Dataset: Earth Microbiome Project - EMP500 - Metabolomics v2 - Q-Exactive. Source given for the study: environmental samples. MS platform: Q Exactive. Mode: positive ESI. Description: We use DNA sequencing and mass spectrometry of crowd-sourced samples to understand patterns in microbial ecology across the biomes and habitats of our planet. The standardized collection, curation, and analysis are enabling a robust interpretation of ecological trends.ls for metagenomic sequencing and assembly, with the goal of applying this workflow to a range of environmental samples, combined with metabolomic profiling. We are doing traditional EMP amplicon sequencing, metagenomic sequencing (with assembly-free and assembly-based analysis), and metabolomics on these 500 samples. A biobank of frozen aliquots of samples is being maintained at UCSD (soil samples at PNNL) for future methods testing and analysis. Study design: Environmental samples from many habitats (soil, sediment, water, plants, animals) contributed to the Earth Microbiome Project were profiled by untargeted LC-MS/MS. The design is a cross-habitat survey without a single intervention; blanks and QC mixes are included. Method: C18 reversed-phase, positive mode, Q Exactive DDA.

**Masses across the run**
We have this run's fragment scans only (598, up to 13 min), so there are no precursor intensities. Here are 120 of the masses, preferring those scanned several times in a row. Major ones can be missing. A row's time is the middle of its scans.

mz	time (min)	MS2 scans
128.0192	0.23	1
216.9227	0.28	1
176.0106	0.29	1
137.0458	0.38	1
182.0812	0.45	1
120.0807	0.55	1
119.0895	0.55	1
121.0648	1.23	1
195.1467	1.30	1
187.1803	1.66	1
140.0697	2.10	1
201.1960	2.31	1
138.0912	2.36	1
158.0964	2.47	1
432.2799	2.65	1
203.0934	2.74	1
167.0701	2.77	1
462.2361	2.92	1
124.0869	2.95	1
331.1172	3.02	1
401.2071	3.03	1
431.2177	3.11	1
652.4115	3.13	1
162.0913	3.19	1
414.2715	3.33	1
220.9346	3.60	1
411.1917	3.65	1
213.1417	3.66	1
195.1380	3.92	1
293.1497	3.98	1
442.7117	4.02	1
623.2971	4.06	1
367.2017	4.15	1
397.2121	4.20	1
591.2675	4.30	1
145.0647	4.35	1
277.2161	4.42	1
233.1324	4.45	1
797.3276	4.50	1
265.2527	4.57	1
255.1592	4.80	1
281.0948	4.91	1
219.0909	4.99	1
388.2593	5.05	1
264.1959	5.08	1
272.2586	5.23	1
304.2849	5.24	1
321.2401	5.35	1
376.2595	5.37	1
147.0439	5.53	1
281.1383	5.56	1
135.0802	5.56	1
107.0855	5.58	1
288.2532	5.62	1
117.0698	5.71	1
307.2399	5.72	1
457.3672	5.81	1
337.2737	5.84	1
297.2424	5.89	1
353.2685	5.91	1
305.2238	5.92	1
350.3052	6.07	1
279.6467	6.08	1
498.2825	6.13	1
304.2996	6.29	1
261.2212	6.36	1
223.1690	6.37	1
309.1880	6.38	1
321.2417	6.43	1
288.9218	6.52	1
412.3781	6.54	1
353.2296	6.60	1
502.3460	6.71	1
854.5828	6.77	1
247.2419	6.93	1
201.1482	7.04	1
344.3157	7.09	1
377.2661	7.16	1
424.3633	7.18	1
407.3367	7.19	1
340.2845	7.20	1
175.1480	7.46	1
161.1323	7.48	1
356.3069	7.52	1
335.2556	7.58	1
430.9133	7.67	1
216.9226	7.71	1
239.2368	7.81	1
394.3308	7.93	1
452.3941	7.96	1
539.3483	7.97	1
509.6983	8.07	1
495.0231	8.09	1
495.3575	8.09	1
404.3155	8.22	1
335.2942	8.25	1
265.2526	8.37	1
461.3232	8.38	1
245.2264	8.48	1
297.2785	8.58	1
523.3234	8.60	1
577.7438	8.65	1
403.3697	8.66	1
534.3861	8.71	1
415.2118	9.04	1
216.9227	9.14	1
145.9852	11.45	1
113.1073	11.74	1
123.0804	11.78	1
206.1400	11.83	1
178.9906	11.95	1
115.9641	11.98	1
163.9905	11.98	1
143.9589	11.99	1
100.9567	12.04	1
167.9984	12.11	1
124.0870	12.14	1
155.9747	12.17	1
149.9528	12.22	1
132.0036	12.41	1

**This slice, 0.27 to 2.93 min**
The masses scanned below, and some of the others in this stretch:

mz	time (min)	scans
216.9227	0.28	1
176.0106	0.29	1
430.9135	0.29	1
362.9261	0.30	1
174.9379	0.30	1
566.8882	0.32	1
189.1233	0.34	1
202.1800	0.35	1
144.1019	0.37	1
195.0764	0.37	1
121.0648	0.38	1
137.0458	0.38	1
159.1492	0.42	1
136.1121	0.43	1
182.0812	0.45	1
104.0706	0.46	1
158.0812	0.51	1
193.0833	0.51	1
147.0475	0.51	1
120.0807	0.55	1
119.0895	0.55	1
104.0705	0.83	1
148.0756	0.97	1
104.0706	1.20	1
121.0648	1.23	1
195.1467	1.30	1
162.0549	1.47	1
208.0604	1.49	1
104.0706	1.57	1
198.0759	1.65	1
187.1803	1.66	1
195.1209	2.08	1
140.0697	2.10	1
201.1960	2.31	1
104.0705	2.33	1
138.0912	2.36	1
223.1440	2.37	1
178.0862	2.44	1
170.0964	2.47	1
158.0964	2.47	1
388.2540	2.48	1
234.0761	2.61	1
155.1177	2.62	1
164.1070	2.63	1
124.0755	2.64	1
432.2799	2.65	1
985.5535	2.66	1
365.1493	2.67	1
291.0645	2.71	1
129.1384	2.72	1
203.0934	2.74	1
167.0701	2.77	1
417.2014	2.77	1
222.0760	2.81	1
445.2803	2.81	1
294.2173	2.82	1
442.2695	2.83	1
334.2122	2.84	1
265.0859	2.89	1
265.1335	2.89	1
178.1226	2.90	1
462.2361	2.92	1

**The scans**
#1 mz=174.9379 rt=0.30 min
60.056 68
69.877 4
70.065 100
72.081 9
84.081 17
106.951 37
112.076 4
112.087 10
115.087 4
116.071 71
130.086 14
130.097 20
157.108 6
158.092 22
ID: No formula scored well. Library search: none.

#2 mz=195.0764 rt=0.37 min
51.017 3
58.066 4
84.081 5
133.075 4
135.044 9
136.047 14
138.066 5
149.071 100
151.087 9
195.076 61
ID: C9H11N2O3+; most likely C9H10N2O3 as [M+H]+. No structure assigned.
Fragment ions:
  m/z 135.044 C8H7O2+ (loss of CH4N2O)
  m/z 149.071 C8H9N2O+ (loss of CH2O2)
  m/z 151.087 C8H11N2O+ (loss of CO2)
  m/z 195.076 precursor
Structure candidates for C9H10N2O3 [M+H]+, most likely first:
  2-(pyridine-3-carbonylamino)propanoic acid, CC(NC(=O)c1cccnc1)C(=O)O, p=0.12
  2-[(6-methylpyridine-3-carbonyl)amino]acetic acid, Cc1ccc(C(=O)NCC(=O)O)cn1 (in silico), p=0.05
  none of these, p=0.83

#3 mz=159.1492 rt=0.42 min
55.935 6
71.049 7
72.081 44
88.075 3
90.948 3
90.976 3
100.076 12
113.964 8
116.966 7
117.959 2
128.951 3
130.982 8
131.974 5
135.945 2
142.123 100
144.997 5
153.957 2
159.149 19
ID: C8H19N2O+; most likely C8H18N2O as [M+H]+. No structure assigned.
Fragment ions:
  m/z 71.049 C4H7O+ (loss of C4H12N2)
  m/z 72.081 C4H10N+ (loss of C4H9NO)
  m/z 100.076 C5H10NO+ (loss of C3H9N)
  m/z 142.123 C8H16NO+ (loss of NH3)
  m/z 159.149 precursor

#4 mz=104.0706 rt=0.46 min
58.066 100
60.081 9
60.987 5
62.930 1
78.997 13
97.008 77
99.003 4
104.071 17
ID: C4H10NO2+; most likely C4H9NO2 as [M+H]+. No structure assigned.
Fragment ions:
  m/z 58.066 C3H8N+ (loss of CH2O2)
  m/z 60.081 C3H10N+ (loss of CO2)
  m/z 104.071 precursor
Structure candidates for C4H9NO2 [M+H]+, most likely first:
  3-aminoisobutanoic acid, CC(CN)C(=O)O, p=0.26
  2-aminobutyric acid, CCC(N)C(=O)O, p=0.07
  Methyl L-alaninate, COC(=O)C(C)N, p=0.07
  none of these, p=0.60

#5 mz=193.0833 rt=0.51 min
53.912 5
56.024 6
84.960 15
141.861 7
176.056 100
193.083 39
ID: Tentative composition C7H9N6O+.
Fragment ions:
  m/z 176.056 C7H6N5O+ (loss of NH3)
  m/z 193.083 precursor

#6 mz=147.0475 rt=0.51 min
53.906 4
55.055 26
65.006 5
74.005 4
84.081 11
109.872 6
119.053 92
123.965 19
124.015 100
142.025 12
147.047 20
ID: Precursor loses CO to 119.053. By mass alone: 55.055 C4H7+. No formula scored well. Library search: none.

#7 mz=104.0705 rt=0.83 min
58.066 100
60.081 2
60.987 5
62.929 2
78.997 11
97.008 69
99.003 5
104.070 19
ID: C4H10NO2+; most likely C4H9NO2 as [M+H]+. No structure assigned.
Fragment ions:
  m/z 58.066 C3H8N+ (loss of CH2O2)
  m/z 104.070 precursor
Structure candidates for C4H9NO2 [M+H]+, most likely first:
  3-aminoisobutanoic acid, CC(CN)C(=O)O, p=0.26
  2-aminobutyric acid, CCC(N)C(=O)O, p=0.07
  Methyl L-alaninate, COC(=O)C(C)N, p=0.07
  none of these, p=0.60

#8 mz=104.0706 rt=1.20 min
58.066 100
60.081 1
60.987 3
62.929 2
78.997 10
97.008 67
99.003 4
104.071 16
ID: C4H10NO2+; most likely C4H9NO2 as [M+H]+. No structure assigned.
Fragment ions:
  m/z 58.066 C3H8N+ (loss of CH2O2)
  m/z 104.071 precursor
Structure candidates for C4H9NO2 [M+H]+, most likely first:
  3-aminoisobutanoic acid, CC(CN)C(=O)O, p=0.26
  2-aminobutyric acid, CCC(N)C(=O)O, p=0.07
  Methyl L-alaninate, COC(=O)C(C)N, p=0.07
  none of these, p=0.60

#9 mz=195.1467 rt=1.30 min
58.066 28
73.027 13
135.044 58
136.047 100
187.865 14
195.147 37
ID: The ion is C9H20N2NaO+. This ion alone may not settle the call.

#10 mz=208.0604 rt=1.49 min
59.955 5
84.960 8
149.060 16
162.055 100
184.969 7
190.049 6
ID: C10H10NO4+; most likely C10H9NO4 as [M+H]+. No structure assigned.
Fragment ions:
  m/z 149.060 C9H9O2+ (loss of CHNO2)
  m/z 162.055 C9H8NO2+ (loss of CH2O2)
  m/z 190.049 C10H8NO3+ (loss of H2O)

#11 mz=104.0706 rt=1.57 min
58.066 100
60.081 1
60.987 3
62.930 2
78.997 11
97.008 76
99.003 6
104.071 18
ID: C4H10NO2+; most likely C4H9NO2 as [M+H]+. No structure assigned.
Fragment ions:
  m/z 58.066 C3H8N+ (loss of CH2O2)
  m/z 104.071 precursor
Structure candidates for C4H9NO2 [M+H]+, most likely first:
  3-aminoisobutanoic acid, CC(CN)C(=O)O, p=0.26
  2-aminobutyric acid, CCC(N)C(=O)O, p=0.07
  Methyl L-alaninate, COC(=O)C(C)N, p=0.07
  none of these, p=0.60

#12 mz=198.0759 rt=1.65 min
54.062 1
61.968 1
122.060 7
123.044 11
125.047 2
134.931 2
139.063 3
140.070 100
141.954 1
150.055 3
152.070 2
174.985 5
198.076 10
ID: C9H12NO4+; most likely C9H11NO4 as [M+H]+. No structure assigned.
Fragment ions:
  m/z 122.060 C7H8NO+ (loss of C2H4O3)
  m/z 123.044 C7H7O2+ (loss of C2H5NO2)
  m/z 140.070 C7H10NO2+ (loss of C2H2O2)
  m/z 198.076 precursor
Structure candidates for C9H11NO4 [M+H]+, most likely first:
  2-hydroxy-N-(2-hydroxy-4-methoxyphenyl)acetamide, COc1ccc(NC(=O)CO)c(O)c1, p=0.17
  COc1ccc(O)c(NC(=O)CO)c1 (in silico), p=0.03
  none of these, p=0.80

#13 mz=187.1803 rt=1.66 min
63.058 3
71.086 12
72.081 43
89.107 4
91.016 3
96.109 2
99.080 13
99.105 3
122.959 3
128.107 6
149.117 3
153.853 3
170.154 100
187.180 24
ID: [M+H]+, C10H22N2O, O=C(CCCCC)NCCCCN, putrescine-C6:0 [level 2].
Fragment ions:
  m/z 71.086 C5H11+
  m/z 72.081 C4H10N+
  m/z 89.107 C4H13N2+ (loss of C6H10O)
  m/z 99.080 C6H11O+ (loss of C4H12N2)
  m/z 128.107 C7H14NO+ (loss of C3H9N)
  m/z 170.154 C10H20NO+ (loss of NH3)
  m/z 187.180 precursor

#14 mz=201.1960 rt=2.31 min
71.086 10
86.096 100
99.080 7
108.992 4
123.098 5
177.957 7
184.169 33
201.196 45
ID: Tentatively N-(5-aminopentyl)hexanamide, CCCCCC(=O)NCCCCCN or a related isomer (C11H24N2O, [M+H]+). This structure is predicted, not taken from a compound database. Likely class: Carboximidic acids and derivatives.
Fragment ions:
  m/z 71.086 C5H11+
  m/z 86.096 C5H12N+
  m/z 99.080 C6H11O+
  m/z 184.169 C11H22NO+ (loss of NH3)
  m/z 201.196 precursor

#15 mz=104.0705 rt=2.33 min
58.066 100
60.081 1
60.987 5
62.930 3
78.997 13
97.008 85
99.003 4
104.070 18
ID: C4H10NO2+; most likely C4H9NO2 as [M+H]+. No structure assigned.
Fragment ions:
  m/z 58.066 C3H8N+ (loss of CH2O2)
  m/z 104.070 precursor
Structure candidates for C4H9NO2 [M+H]+, most likely first:
  3-aminoisobutanoic acid, CC(CN)C(=O)O, p=0.26
  2-aminobutyric acid, CCC(N)C(=O)O, p=0.07
  Methyl L-alaninate, COC(=O)C(C)N, p=0.07
  none of these, p=0.60

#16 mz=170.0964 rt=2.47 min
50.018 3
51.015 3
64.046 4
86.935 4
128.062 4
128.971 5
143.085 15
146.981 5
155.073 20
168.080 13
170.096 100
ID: The ion is C12H12N+.
Fragment ions:
  m/z 128.062 C10H8+•
  m/z 143.085 C11H11+ (loss of HCN)
  m/z 155.073 C11H9N+•
  m/z 170.096 precursor

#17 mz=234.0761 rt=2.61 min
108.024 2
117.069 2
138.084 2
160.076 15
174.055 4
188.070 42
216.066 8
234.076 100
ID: C12H12NO4+; most likely C12H11NO4 as [M+H]+. No structure assigned.
Fragment ions:
  m/z 160.076 C10H10NO+ (loss of C2H2O3)
  m/z 174.055 C10H8NO2+ (loss of C2H4O2)
  m/z 188.070 C11H10NO2+ (loss of CH2O2)
  m/z 216.066 C12H10NO3+ (loss of H2O)
  m/z 234.076 precursor

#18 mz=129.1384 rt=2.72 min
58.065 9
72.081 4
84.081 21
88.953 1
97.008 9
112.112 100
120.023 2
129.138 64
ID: The ion is C7H17N2+. Likely class: Organonitrogen compounds.
Fragment ions:
  m/z 58.065 C3H8N+ (loss of C4H9N)
  m/z 72.081 C4H10N+ (loss of C3H7N)
  m/z 84.081 C5H10N+ (loss of C2H7N)
  m/z 112.112 C7H14N+ (loss of NH3)
  m/z 129.138 precursor

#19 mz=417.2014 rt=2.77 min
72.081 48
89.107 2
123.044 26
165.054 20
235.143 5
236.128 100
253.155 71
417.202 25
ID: C22H29N2O6+; most likely C22H28N2O6 as [M+H]+. No structure assigned.
Fragment ions:
  m/z 72.081 C4H10N+
  m/z 123.044 C7H7O2+
  m/z 165.054 C9H9O3+
  m/z 235.143 C13H19N2O2+
  m/z 236.128 C13H18NO3+
  m/z 253.155 C13H21N2O3+
  m/z 417.202 precursor
Structure candidates for C22H28N2O6 [M+H]+, most likely first:
  O=C(CCc1ccc(O)c(O)c1)NCCCCNC(=O)CCc1ccc(O)c(O)c1 (in silico), p=0.20
  O=C(CCc1ccc(O)cc1O)NCCCCNC(=O)CCc1ccc(O)cc1O, p=0.04
  none of these, p=0.76

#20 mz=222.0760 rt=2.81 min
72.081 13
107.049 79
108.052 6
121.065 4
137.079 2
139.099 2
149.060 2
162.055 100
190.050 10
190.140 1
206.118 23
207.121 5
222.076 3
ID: C11H12NO4+; most likely C11H11NO4 as [M+H]+. No structure assigned.
Fragment ions:
  m/z 107.049 C7H7O+
  m/z 162.055 C9H8NO2+ (loss of C2H4O2)
  m/z 190.050 C10H8NO3+ (loss of CH4O)
  m/z 222.076 precursor

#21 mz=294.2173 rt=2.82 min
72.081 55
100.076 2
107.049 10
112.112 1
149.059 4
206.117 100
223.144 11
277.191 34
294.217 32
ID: The ion is C16H28N3O2+. Likely class: Phenols.
Fragment ions:
  m/z 72.081 C4H10N+
  m/z 107.049 C7H7O+
  m/z 206.117 C12H16NO2+ (loss of C4H12N2)
  m/z 223.144 C12H19N2O2+ (loss of C4H9N)
  m/z 277.191 C16H25N2O2+ (loss of NH3)
  m/z 294.217 precursor

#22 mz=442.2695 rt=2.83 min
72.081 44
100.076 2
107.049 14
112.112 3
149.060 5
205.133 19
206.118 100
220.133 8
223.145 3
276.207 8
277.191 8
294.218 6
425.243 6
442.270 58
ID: C25H36N3O4+; most likely C25H35N3O4 as [M+H]+. No structure assigned.
Fragment ions:
  m/z 72.081 C4H10N+
  m/z 107.049 C7H7O+
  m/z 149.060 C9H9O2+
  m/z 205.133 C12H17N2O+
  m/z 206.118 C12H16NO2+
  m/z 220.133 C13H18NO2+
  m/z 276.207 C16H26N3O+
  m/z 277.191 C16H25N2O2+
  m/z 294.218 C16H28N3O2+
  m/z 425.243 C25H33N2O4+ (loss of NH3)
  m/z 442.270 precursor
Structure candidates for C25H35N3O4 [M+H]+, most likely first:
  NCCCCN(CCCNC(=O)CCc1ccc(O)cc1)C(=O)CCc1ccc(O)cc1 (in silico), p=0.17
  O=C(CCc1ccc(O)cc1)NCCCCNCCCNC(=O)CCc1ccc(O)cc1 (in silico), p=0.03
  none of these, p=0.80

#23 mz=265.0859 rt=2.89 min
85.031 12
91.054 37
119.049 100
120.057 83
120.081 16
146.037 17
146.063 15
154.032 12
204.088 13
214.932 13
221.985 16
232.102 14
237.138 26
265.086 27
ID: Tentative formulas, best first: C17H13O3+, score 0.79. Assuming C17H13O3+: peaks explained: 119.049 C8H7O+, 91.054 C7H7+. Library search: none.

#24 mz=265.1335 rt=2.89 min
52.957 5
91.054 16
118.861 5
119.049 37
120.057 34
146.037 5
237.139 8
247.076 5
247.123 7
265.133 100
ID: The ion is C17H17N2O+.
Fragment ions:
  m/z 91.054 C7H7+
  m/z 119.049 C8H7O+
  m/z 120.057 C8H8O+•
  m/z 237.139 C16H17N2+ (loss of CO)
  m/z 247.123 C17H15N2+ (loss of H2O)
  m/z 265.133 precursor

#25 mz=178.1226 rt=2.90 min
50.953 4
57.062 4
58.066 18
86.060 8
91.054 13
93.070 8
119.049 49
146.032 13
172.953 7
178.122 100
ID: The ion is C11H16NO+.
Fragment ions:
  m/z 58.066 C3H8N+
  m/z 86.060 C4H8NO+ (loss of C7H8)
  m/z 91.054 C7H7+ (loss of C4H9NO)
  m/z 93.070 C7H9+ (loss of C4H7NO)
  m/z 119.049 C8H7O+ (loss of C3H9N)
  m/z 178.122 precursor
Structure candidates for C11H16NO [M]+, most likely first:
  (3-formylphenyl)methyl-trimethylazanium, C[N+](C)(C)Cc1cccc(C=O)c1, p=0.34
  (2-formylphenyl)methyl-trimethylazanium, C[N+](C)(C)Cc1ccccc1C=O, p=0.27
  trimethyl(phenacyl)azanium, C[N+](C)(C)CC(=O)c1ccccc1, p=0.16
  (4-formylphenyl)methyl-trimethylazanium, C[N+](C)(C)Cc1ccc(C=O)cc1, p=0.04
  none of these, p=0.19

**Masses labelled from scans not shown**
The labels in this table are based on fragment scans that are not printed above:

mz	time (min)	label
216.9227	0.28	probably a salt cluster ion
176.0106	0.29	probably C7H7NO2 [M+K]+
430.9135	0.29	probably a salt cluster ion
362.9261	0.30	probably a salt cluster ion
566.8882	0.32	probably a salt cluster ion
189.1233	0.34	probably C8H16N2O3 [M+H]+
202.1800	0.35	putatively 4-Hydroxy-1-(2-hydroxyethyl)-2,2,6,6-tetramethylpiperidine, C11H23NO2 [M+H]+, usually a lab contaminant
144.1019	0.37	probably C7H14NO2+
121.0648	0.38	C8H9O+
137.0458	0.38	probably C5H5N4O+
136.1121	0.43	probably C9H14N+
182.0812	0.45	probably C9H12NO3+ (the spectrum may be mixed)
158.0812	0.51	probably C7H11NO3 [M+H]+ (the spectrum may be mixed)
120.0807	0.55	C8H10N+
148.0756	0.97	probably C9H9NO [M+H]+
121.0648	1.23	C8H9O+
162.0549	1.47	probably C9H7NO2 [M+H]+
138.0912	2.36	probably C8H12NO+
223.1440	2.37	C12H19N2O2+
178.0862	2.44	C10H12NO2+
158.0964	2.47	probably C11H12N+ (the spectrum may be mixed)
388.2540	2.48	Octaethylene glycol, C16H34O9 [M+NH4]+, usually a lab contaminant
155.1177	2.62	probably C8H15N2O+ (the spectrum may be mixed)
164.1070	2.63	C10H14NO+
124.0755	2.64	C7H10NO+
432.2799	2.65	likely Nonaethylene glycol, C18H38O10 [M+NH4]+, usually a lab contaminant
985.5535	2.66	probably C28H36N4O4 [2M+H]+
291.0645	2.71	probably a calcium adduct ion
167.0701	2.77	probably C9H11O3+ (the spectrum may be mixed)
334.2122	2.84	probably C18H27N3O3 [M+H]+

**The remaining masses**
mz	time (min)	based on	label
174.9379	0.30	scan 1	unlabelled
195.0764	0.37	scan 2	probably C9H10N2O3 [M+H]+
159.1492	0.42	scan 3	probably C8H18N2O [M+H]+
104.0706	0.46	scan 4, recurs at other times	probably C4H9NO2 [M+H]+ (perhaps background, or a peak's tail)
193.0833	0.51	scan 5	tentatively C7H9N6O+
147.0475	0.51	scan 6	unlabelled
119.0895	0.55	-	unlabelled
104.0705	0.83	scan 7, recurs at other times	probably C4H9NO2 [M+H]+ (perhaps background, or a peak's tail)
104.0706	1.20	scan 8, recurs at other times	probably C4H9NO2 [M+H]+ (perhaps background, or a peak's tail)
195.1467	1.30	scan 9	probably C9H20N2NaO+
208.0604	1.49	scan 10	probably C10H9NO4 [M+H]+
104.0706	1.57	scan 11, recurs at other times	probably C4H9NO2 [M+H]+ (perhaps background, or a peak's tail)
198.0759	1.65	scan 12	probably C9H11NO4 [M+H]+
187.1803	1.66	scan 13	putatively putrescine-C6:0, C10H22N2O [M+H]+
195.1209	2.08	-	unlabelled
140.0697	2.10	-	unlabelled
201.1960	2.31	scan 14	tentatively N-(5-aminopentyl)hexanamide or an isomer, C11H24N2O [M+H]+
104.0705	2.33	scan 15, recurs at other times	probably C4H9NO2 [M+H]+ (perhaps background, or a peak's tail)
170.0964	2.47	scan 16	C12H12N+
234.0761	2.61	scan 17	probably C12H11NO4 [M+H]+
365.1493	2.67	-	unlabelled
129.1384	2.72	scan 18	C7H17N2+
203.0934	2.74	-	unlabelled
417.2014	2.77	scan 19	probably C22H28N2O6 [M+H]+
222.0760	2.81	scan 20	probably C11H11NO4 [M+H]+
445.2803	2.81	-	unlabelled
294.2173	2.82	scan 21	C16H28N3O2+
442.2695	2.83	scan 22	probably C25H35N3O4 [M+H]+
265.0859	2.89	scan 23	unlabelled
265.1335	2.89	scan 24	C17H17N2O+
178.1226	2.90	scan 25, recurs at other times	C11H16NO+ (perhaps background, or a peak's tail)
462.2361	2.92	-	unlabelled